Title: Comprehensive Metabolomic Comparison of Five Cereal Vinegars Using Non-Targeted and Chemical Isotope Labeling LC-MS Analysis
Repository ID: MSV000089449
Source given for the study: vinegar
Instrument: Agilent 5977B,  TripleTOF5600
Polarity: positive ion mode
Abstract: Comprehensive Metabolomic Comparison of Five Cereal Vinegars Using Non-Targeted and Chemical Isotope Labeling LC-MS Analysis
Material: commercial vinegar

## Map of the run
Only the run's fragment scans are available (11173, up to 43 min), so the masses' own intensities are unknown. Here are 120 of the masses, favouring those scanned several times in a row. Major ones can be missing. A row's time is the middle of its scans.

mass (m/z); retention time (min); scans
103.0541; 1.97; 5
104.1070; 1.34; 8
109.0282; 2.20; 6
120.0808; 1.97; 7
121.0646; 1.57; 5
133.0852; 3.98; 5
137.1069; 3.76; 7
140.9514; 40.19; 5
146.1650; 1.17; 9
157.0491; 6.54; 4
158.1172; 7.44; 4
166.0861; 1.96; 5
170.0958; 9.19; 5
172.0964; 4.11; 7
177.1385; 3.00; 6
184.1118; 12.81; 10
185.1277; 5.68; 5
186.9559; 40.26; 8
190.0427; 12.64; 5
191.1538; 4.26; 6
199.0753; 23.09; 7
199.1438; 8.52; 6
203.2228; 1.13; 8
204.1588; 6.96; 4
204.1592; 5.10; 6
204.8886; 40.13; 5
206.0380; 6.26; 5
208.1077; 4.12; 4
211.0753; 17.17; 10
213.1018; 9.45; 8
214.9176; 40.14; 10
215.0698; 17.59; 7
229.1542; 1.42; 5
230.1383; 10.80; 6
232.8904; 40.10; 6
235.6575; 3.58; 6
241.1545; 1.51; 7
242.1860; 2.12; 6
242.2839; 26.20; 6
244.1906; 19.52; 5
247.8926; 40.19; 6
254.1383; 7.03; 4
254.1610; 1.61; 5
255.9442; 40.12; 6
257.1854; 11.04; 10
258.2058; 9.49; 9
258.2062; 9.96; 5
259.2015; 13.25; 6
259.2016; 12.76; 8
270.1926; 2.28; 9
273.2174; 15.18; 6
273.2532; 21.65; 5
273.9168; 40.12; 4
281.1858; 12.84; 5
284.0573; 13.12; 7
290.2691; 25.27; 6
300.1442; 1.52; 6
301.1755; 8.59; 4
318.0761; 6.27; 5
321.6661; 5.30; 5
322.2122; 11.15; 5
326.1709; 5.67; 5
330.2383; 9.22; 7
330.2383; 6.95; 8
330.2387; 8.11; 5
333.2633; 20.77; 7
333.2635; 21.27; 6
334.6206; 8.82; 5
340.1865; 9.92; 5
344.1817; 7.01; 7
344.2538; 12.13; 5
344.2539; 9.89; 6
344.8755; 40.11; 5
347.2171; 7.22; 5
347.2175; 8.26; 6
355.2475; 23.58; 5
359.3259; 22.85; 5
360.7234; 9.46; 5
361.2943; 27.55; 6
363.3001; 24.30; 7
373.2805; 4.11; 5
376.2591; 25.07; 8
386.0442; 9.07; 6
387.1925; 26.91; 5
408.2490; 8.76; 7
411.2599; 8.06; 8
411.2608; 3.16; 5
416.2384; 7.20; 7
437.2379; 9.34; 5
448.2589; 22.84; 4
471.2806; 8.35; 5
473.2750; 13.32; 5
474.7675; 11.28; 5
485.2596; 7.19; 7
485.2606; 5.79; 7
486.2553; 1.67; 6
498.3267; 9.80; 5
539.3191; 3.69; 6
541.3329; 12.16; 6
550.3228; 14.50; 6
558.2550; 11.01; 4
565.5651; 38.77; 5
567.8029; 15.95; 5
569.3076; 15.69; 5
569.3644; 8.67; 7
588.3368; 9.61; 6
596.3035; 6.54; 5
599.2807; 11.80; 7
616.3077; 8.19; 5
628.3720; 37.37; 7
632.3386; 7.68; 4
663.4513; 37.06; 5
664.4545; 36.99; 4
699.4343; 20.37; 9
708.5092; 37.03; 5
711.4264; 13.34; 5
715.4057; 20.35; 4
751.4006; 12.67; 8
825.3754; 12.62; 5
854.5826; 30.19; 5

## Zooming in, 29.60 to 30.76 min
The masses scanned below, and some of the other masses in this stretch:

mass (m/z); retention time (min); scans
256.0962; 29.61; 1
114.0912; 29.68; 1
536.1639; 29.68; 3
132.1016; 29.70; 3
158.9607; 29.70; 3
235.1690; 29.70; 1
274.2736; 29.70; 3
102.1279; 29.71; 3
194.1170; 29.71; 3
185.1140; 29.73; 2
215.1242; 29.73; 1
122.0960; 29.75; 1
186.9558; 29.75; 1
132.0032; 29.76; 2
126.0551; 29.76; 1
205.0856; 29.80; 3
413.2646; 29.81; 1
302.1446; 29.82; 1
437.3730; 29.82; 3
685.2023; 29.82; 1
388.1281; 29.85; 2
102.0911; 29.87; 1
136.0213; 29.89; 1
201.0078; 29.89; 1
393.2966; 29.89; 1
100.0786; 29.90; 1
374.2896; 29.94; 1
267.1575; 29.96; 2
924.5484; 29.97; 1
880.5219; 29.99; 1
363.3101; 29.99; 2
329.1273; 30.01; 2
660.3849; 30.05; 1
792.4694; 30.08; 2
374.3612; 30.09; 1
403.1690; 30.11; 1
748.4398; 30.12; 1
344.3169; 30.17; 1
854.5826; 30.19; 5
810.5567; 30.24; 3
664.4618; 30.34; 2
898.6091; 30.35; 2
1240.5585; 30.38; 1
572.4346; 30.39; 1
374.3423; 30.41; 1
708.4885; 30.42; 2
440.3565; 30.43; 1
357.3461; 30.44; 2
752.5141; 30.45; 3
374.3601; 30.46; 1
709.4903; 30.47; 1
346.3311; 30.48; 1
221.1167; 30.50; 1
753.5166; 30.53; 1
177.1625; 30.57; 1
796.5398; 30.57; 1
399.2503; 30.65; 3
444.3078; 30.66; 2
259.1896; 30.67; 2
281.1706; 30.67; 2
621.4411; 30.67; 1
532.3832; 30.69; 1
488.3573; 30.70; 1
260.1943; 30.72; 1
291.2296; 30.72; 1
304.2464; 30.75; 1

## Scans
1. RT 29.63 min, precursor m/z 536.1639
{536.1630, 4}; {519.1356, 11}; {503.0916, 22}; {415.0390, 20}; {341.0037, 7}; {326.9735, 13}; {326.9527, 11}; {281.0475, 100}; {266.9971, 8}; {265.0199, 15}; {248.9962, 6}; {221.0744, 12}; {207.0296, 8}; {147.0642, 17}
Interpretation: Reads as siloxane background ion.

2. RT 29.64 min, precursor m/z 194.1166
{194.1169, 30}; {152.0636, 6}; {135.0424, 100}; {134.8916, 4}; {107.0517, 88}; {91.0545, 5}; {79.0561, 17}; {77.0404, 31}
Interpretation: Best ion formula, uncertain: C11H16NO2+. This spectrum alone may not be enough to confirm it. Some main peaks are unassigned, so the spectrum may be mixed.

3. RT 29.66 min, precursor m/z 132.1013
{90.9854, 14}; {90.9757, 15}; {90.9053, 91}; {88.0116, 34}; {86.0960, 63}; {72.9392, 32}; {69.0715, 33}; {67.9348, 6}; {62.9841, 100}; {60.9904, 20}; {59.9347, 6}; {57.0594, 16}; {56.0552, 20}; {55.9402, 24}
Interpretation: The ion is C6H14NO2+. Some main peaks are unassigned, so the spectrum may be mixed.

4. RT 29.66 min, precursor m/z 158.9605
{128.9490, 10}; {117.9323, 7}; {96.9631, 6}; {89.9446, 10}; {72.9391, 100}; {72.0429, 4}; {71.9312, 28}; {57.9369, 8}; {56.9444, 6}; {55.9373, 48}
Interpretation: Reads as inorganic or metal-containing ion.

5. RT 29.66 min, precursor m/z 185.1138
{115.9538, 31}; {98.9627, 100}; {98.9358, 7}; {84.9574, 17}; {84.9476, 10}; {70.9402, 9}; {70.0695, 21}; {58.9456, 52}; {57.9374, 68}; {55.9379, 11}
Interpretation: Reads as inorganic or metal-containing ion.

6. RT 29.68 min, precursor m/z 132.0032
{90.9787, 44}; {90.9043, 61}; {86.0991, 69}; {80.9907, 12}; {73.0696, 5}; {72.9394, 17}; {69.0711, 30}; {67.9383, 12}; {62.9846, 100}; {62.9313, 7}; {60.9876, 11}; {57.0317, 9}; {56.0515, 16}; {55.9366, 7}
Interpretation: Reads as inorganic or metal-containing ion.

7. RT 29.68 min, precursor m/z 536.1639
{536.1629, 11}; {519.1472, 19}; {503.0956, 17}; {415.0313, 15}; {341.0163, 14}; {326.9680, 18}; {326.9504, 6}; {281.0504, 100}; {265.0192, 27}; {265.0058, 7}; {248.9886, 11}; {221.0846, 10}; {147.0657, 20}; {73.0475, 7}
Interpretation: Reads as siloxane background ion. This scan alone may not settle the call.

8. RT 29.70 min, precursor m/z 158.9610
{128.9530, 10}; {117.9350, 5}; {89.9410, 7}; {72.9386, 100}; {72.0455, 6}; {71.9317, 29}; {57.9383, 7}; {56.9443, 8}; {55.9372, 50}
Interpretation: Reads as inorganic or metal-containing ion.

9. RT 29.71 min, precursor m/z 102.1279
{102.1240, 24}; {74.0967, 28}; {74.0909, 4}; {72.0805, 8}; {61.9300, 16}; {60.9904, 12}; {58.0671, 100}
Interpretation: Best ion formula, uncertain: C6H16N+. This spectrum alone may not be enough to confirm it. Some main peaks are unassigned, so the spectrum may be mixed.

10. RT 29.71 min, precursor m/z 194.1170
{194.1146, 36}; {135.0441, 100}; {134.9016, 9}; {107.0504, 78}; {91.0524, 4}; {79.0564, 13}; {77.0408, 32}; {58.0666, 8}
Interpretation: The ion is C11H16NO2+.
Annotated peaks:
107.0504 = C7H7O+ (C4H9NO lost)
135.0441 = C8H7O2+ (C3H9N lost)

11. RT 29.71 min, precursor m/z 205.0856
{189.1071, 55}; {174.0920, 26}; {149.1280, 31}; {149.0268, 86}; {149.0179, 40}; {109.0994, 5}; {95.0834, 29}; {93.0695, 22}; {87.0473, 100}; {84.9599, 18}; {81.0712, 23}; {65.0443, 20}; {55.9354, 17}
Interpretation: Best ion formula, uncertain: C12H13O3+. This spectrum alone may not be enough to confirm it. Some main peaks are unassigned, so the spectrum may be mixed.

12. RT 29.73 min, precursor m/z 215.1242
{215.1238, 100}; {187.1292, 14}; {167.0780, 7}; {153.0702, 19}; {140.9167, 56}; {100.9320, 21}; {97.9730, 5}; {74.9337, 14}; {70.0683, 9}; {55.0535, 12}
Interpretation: Neutral losses: CO to 187.1292. No confident formula. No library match.

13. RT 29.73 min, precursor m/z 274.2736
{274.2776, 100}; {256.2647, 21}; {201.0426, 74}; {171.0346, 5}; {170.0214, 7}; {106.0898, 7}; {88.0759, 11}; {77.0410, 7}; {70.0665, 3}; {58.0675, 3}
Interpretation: Neutral losses: H2O to 256.2647. Low-mass fragments fit 88.0759 C4H10NO+. No confident formula. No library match.

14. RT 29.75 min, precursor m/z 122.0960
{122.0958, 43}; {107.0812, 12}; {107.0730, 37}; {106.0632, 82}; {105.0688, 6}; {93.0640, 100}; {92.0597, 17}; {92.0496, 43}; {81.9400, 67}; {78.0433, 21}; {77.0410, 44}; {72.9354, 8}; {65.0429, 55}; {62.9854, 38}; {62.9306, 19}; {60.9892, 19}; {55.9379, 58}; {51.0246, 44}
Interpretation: C8H12N+; most likely C8H11N as [M+H]+. No structure assigned. Some main peaks are unassigned, so the spectrum may be mixed.

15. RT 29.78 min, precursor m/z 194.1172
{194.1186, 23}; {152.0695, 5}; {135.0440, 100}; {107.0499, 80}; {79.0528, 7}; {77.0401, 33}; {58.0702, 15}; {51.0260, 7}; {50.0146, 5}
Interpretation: The ion is C11H16NO2+.
Annotated peaks:
107.0499 = C7H7O+ (C4H9NO lost)
135.0440 = C8H7O2+ (C3H9N lost)
194.1186 = C11H16NO2+ (precursor)

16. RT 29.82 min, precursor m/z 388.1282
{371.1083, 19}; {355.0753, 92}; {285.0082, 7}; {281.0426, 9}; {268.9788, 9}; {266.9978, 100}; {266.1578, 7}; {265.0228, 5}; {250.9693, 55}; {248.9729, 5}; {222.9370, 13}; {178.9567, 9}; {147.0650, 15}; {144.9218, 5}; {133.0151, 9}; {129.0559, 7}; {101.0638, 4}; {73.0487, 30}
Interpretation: Reads as siloxane background ion.

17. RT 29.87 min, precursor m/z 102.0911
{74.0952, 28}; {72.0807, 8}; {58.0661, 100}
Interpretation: The ion is C5H12NO+.
Annotated peaks:
58.0661 = C3H8N+ (C2H4O lost)
72.0807 = C4H10N+ (CH2O lost)

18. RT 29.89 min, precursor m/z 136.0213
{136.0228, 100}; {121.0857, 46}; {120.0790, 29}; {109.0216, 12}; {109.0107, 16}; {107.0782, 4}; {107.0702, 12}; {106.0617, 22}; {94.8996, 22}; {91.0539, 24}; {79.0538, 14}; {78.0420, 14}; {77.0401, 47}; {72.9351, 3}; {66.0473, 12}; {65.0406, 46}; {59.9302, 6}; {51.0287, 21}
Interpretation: The ion is C7H6NS+. Some main peaks are unassigned, so the spectrum may be mixed.

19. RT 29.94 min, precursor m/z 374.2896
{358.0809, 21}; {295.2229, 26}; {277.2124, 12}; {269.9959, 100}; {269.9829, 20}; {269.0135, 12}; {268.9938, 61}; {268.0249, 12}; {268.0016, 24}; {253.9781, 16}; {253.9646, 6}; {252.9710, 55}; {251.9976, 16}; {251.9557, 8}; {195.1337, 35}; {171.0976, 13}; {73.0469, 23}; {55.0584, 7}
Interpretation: Best ion formula, uncertain: C20H40NO5+. This spectrum alone may not be enough to confirm it. Some main peaks are unassigned, so the spectrum may be mixed.

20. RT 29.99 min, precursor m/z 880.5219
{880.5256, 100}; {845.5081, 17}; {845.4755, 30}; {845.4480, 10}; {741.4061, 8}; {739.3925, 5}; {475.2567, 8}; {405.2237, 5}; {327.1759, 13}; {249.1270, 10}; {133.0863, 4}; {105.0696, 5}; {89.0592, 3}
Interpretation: Low-mass fragments fit 105.0696 C8H9+, 89.0592 C4H9O2+. No confident formula. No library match.

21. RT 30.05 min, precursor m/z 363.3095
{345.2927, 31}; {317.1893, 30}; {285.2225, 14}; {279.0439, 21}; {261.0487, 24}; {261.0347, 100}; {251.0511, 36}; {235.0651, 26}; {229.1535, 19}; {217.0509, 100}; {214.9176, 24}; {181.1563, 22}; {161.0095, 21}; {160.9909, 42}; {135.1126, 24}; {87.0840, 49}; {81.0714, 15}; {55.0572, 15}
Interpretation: Low-mass fragments fit 135.1126 C5H15N2O2+. No confident formula. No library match.

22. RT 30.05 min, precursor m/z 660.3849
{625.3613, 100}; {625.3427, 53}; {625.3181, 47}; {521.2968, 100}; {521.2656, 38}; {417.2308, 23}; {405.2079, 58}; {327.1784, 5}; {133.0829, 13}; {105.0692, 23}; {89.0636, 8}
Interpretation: Ion C40H47FN7O+; neutral C40H46FN7O, RDBE 21; structure open.
Annotated peaks:
105.0692 = C8H9+
417.2308 = C30H29N2+
625.3427 = C40H42FN6+ (H2O + NH3 lost)
625.3613 = C40H45N6O+ (H2FN lost)

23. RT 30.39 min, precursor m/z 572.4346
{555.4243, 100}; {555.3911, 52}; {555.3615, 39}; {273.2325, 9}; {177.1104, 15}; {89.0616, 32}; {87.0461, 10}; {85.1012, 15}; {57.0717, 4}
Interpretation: Best ion formula, uncertain: C28H62NO10+.

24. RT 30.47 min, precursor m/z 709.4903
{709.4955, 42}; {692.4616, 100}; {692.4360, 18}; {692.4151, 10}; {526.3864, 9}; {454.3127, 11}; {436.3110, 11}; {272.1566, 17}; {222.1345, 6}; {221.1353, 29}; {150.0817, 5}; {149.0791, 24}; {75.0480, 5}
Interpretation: Best ion formula, uncertain: C36H70NO12+. The selected precursor is its M+1 isotope peak.

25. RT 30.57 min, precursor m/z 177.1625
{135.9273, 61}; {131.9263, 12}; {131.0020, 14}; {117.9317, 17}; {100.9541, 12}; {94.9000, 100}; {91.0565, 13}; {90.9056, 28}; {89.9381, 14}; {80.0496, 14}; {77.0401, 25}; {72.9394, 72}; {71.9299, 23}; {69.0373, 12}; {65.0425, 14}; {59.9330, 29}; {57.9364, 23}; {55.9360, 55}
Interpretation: No confident formula. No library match.

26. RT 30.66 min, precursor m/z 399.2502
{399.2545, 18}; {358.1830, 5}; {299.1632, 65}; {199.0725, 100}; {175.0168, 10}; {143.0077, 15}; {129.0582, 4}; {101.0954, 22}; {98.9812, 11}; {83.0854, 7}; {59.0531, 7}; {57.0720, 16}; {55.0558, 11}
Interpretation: The ion is C18H40O7P+. Likely class: Organic phosphoric acids and derivatives.
Annotated peaks:
83.0854 = C6H11+
101.0954 = C6H13O+
199.0725 = C6H16O5P+
299.1632 = C12H28O6P+ (C6H12O lost)
399.2545 = C18H40O7P+ (precursor)

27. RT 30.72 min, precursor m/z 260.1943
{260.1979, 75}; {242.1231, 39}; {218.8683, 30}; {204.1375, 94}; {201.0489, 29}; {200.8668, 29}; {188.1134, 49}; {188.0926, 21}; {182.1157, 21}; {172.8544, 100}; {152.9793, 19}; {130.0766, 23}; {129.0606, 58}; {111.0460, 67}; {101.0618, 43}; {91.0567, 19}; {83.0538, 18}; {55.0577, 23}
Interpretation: No confident formula. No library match.

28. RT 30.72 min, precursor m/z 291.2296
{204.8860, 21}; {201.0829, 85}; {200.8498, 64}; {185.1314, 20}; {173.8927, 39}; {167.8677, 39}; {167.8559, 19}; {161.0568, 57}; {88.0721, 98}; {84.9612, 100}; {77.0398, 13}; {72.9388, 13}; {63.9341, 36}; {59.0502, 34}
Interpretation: Low-mass fragments fit 77.0398 C6H5+, 59.0502 C3H7O+. No confident formula. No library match.

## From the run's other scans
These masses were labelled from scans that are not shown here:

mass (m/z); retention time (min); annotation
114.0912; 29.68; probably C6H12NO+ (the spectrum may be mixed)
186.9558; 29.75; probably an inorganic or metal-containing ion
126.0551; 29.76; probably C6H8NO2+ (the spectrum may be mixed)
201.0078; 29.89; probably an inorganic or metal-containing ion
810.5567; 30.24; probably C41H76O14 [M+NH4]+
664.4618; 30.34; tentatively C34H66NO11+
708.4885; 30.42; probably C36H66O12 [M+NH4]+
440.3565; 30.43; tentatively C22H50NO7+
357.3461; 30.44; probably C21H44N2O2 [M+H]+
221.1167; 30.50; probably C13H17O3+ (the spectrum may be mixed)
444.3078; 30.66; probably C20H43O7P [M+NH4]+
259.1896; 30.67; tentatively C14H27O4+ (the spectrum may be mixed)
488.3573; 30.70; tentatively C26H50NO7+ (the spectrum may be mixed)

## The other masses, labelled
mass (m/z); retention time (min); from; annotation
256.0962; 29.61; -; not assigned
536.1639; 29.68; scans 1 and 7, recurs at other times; probably a siloxane background ion (perhaps background, or a peak's tail)
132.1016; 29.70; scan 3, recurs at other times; probably C6H14NO2+ (the spectrum may be mixed) (perhaps background, or a peak's tail)
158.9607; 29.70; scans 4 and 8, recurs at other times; probably an inorganic or metal-containing ion (perhaps background, or a peak's tail)
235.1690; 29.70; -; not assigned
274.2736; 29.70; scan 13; not assigned
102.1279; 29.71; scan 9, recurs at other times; tentatively C6H16N+ (the spectrum may be mixed) (perhaps background, or a peak's tail)
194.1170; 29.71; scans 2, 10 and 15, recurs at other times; tentatively C11H16NO2+ (the spectrum may be mixed) (perhaps background, or a peak's tail)
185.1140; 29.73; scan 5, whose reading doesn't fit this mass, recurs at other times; not assigned (perhaps background, or a peak's tail)
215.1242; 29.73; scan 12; not assigned
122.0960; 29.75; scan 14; probably C8H11N [M+H]+ (the spectrum may be mixed)
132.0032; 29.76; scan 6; probably an inorganic or metal-containing ion
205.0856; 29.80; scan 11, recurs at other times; tentatively C12H13O3+ (the spectrum may be mixed) (perhaps background, or a peak's tail)
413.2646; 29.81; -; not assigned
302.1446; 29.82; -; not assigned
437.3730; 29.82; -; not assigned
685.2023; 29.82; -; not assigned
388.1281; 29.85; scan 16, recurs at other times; probably a siloxane background ion (perhaps background, or a peak's tail)
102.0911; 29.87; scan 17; C5H12NO+
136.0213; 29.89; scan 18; probably C7H6NS+ (the spectrum may be mixed)
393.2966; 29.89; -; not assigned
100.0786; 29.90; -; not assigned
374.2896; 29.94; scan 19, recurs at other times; tentatively C20H40NO5+ (the spectrum may be mixed) (perhaps background, or a peak's tail)
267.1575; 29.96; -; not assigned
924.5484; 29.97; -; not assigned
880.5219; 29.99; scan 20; not assigned
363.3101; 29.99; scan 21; not assigned
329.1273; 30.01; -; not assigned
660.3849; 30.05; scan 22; C40H47FN7O+
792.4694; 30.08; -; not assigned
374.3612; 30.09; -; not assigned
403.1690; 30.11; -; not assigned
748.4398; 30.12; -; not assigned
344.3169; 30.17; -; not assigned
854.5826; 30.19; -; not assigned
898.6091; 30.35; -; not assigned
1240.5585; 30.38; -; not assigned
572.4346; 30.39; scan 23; tentatively C28H62NO10+
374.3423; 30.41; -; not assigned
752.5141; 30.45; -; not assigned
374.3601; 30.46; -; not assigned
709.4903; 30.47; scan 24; perhaps an isotope peak of C36H70NO12+
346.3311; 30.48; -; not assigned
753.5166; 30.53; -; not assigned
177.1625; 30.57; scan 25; not assigned
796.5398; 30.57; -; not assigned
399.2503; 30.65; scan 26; C18H40O7P+
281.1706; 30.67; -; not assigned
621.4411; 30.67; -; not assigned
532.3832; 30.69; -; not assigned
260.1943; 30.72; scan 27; not assigned
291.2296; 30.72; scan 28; not assigned
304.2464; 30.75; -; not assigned